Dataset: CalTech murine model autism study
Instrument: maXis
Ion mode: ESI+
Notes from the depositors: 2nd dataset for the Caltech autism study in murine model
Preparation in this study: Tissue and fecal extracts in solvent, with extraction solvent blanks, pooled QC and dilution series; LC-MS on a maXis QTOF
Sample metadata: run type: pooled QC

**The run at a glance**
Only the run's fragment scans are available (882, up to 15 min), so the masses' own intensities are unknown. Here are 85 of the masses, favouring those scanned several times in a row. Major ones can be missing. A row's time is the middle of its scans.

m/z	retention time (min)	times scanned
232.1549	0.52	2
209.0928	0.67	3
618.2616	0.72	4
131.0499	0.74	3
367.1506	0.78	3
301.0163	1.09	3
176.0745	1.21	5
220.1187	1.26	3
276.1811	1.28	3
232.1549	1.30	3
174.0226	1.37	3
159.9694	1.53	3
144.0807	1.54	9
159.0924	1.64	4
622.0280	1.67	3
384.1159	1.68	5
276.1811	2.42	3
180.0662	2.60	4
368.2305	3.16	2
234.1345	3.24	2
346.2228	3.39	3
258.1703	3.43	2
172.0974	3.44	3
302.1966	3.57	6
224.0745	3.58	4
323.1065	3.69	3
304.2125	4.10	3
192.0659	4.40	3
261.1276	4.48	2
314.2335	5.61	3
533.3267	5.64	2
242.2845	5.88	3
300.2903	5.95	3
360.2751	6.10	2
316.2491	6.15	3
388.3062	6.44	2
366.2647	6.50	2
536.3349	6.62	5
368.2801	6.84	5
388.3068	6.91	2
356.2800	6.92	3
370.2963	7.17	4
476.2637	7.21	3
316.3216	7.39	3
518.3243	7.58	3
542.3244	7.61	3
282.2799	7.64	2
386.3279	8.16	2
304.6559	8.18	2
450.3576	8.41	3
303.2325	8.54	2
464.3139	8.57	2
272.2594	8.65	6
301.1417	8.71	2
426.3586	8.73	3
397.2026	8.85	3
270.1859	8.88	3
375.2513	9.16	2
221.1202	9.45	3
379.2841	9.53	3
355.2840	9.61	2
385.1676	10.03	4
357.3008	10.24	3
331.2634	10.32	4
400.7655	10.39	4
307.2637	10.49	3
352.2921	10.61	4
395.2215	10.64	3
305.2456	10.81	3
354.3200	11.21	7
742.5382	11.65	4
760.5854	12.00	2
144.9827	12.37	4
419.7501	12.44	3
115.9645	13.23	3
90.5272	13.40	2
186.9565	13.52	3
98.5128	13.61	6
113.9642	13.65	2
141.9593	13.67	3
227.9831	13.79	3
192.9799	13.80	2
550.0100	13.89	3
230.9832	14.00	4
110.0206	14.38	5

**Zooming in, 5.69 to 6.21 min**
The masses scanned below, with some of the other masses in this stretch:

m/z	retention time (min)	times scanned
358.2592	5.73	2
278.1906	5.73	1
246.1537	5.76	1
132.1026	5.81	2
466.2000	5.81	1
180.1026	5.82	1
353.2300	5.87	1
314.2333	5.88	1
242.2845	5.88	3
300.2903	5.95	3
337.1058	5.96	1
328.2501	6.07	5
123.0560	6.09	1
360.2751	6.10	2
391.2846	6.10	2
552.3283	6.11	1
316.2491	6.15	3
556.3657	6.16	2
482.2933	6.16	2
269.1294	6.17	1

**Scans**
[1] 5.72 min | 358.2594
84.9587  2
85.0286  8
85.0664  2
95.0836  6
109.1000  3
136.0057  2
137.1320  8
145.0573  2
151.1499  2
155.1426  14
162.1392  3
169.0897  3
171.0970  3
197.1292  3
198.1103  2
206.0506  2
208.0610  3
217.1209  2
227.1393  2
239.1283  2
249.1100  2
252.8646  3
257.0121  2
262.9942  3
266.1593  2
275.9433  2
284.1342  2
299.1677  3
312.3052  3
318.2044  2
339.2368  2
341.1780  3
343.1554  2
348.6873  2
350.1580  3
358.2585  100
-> Tentative composition C19H36NO5+. This scan alone may not settle the call.

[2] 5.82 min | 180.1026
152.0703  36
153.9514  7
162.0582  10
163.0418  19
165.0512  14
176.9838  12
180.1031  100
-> Tentative composition C10H14NO2+.

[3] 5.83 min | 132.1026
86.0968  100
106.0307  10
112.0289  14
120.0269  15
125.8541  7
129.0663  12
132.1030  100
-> Likely formula C6H13NO2 ([M+H]+, ion C6H14NO2+). Confidence 0.84. Likely class: Carboxylic acids and derivatives. This scan alone may not settle the call.
Ranked candidates for C6H13NO2 [M+H]+:
  Isoleucine, CCC(C)C(N)C(=O)O 14%
  Leucine, CC(C)CC(N)C(=O)O 3%
  none of these 83%
Peak assignments:
  132.1030 C6H14NO2+ (precursor)
  86.0968 C5H12N+ (loss of CH2O2)

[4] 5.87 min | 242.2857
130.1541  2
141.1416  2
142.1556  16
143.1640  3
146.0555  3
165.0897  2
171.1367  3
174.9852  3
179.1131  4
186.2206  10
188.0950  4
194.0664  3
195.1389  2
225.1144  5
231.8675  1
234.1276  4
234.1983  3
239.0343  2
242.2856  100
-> Tentative composition C16H36N+.

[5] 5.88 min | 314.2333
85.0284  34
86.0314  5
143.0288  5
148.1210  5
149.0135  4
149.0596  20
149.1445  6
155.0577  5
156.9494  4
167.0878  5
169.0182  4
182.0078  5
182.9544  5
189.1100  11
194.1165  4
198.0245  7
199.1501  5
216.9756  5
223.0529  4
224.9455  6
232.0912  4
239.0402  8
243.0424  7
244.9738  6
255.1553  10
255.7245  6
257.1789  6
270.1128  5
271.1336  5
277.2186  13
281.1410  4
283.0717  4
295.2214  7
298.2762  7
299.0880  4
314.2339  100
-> Tentative composition C17H32NO4+.

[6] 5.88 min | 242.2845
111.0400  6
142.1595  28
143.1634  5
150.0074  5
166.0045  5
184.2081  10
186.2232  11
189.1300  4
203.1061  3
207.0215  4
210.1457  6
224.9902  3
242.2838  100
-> The ion is C16H36N+.

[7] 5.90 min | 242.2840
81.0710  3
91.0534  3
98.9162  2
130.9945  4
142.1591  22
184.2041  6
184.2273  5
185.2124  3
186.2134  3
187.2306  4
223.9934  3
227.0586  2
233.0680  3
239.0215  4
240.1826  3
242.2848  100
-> The ion is C16H36N+.

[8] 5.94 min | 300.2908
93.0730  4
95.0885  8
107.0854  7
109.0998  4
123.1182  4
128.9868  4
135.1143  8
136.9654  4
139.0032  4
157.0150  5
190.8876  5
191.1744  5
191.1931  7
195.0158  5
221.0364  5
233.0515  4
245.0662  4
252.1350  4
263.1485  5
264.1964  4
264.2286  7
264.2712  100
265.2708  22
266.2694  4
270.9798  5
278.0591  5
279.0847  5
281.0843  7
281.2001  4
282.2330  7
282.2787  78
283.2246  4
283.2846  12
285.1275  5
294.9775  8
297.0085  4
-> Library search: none. Formula: undetermined. Precursor loses 2 H2O to 264.2712.

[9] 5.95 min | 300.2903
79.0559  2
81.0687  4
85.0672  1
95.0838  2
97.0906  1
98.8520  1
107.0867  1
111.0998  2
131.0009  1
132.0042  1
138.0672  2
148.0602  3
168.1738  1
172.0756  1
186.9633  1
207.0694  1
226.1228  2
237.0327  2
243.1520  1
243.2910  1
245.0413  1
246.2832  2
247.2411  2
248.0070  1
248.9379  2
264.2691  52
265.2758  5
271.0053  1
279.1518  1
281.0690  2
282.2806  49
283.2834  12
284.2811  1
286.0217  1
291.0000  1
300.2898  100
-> The ion is C18H38NO2+. This scan alone may not settle the call. Confidence 0.97.
Peak assignments:
  300.2898 C18H38NO2+ (precursor)
  282.2806 C18H36NO+ (loss of H2O)
  264.2691 C18H34N+ (loss of 2 H2O)

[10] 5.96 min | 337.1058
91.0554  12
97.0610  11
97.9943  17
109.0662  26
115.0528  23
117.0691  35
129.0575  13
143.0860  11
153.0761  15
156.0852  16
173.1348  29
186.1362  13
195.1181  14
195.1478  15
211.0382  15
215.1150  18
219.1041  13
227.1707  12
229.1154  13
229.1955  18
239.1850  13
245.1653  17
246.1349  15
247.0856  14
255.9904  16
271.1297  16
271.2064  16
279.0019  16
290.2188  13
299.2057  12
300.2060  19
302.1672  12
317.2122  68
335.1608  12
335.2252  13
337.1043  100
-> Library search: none. Formula: undetermined. Small ions: 143.0860 C11H11+, 109.0662 C7H9O+, 91.0554 C7H7+. Often a marker: 91.0554 (benzyl or tropylium); isomers are possible.

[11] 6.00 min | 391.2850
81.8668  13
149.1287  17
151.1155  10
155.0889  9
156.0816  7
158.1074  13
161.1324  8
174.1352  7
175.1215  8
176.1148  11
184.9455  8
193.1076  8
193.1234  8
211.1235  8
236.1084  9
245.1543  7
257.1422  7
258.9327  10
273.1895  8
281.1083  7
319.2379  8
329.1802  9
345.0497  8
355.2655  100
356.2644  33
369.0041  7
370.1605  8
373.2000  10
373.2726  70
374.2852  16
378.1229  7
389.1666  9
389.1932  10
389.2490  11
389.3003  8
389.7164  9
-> The ion is C24H39O4+.

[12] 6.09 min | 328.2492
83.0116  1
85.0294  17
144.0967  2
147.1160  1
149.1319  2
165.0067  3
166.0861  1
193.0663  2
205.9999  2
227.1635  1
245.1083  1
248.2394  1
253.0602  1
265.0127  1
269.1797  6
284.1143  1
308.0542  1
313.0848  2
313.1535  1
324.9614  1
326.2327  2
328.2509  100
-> Tentative composition C18H34NO4+. Confidence 0.75.
Peak assignments:
  328.2509 C18H34NO4+ (precursor)
  248.2394 C17H30N+ (loss of CH4O4)
  166.0861 C9H12NO2+
  85.0294 C4H5O2+

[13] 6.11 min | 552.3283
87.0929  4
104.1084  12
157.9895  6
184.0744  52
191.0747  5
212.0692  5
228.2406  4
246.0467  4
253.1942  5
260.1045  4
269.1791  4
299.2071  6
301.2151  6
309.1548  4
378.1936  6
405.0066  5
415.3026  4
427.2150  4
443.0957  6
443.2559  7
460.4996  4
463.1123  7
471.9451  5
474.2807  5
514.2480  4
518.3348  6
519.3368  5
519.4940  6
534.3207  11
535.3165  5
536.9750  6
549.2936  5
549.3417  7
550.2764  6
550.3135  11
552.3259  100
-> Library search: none. Formula: undetermined. Precursor loses H2O to 534.3207. Small ions: 104.1084 C5H14NO+, 87.0929 C4H11N2+. Often a marker: 104.1084 (choline); isomers are possible.

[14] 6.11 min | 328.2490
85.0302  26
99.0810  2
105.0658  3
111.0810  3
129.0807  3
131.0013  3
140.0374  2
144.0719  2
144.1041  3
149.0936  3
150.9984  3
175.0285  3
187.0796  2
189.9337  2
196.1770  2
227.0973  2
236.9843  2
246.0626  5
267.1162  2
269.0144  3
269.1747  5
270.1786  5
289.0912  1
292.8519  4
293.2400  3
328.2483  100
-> Tentative composition C18H34NO4+.

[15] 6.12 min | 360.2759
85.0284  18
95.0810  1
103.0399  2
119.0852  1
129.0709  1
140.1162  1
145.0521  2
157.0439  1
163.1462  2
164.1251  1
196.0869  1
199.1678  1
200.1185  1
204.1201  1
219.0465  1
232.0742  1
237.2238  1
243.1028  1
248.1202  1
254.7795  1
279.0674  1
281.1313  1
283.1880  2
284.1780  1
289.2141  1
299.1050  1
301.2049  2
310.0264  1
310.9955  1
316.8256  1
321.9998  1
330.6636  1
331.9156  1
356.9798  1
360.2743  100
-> Tentative composition C19H38NO5+. Confidence 0.80. Likely class: Fatty Acyls.
Peak assignments:
  360.2743 C19H38NO5+ (precursor)
  129.0709 C10H9+
  119.0852 C9H11+
  103.0399 C4H7O3+
  85.0284 C4H5O2+

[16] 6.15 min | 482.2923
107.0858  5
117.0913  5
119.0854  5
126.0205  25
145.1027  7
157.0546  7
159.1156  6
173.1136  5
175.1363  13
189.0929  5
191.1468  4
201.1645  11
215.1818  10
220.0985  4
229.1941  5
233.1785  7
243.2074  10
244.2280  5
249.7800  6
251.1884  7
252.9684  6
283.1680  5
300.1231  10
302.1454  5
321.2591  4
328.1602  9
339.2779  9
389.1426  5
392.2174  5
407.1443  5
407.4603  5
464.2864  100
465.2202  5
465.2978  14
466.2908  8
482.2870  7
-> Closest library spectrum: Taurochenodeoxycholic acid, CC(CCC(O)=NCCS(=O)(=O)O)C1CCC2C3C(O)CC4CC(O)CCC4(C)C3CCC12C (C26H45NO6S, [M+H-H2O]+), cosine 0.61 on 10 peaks; too weak to name it. Formula: undetermined. Small ions: 145.1027 C11H13+, 119.0854 C9H11+.

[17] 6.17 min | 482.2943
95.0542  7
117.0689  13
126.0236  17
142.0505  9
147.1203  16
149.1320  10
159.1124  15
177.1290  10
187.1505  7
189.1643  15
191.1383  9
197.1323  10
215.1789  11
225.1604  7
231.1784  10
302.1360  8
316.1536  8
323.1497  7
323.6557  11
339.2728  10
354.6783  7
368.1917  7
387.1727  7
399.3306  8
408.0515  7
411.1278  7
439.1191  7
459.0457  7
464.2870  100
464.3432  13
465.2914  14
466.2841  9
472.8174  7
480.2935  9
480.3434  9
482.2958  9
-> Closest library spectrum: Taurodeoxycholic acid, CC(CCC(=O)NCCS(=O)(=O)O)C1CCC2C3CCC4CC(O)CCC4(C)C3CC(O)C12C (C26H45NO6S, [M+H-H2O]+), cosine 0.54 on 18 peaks; too weak to name it. Ranked ion formulas (unconfirmed): C26H44NO5S+ 0.68. Under C26H44NO5S+: assigned product ions: 464.2870 C26H42NO4S+, 368.1917 C19H30NO4S+, 339.2728 C21H39OS+, 231.1784 C13H27OS+, 197.1323 C15H17+, 189.1643 C14H21+, 177.1290 C12H17O+, 147.1203 C8H19S+, 142.0505 C6H8NO3+.

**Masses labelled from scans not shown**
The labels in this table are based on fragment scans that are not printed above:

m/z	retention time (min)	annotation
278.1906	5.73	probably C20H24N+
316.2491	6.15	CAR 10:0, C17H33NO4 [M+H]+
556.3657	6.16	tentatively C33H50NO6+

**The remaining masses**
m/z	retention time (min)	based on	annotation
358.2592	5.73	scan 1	tentatively C19H36NO5+
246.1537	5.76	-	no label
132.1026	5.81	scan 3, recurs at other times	probably C6H13NO2 [M+H]+ (perhaps background, or a peak's tail)
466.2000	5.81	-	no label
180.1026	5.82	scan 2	tentatively C10H14NO2+
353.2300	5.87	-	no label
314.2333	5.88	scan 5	tentatively C17H32NO4+
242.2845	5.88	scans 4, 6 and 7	tentatively C16H36N+
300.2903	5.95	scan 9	probably C18H38NO2+
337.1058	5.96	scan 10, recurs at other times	no label (perhaps background, or a peak's tail)
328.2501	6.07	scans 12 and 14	tentatively C18H34NO4+
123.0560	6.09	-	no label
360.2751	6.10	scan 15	tentatively C19H38NO5+
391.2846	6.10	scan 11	probably C24H39O4+
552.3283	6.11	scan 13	no label
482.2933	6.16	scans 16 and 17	no label
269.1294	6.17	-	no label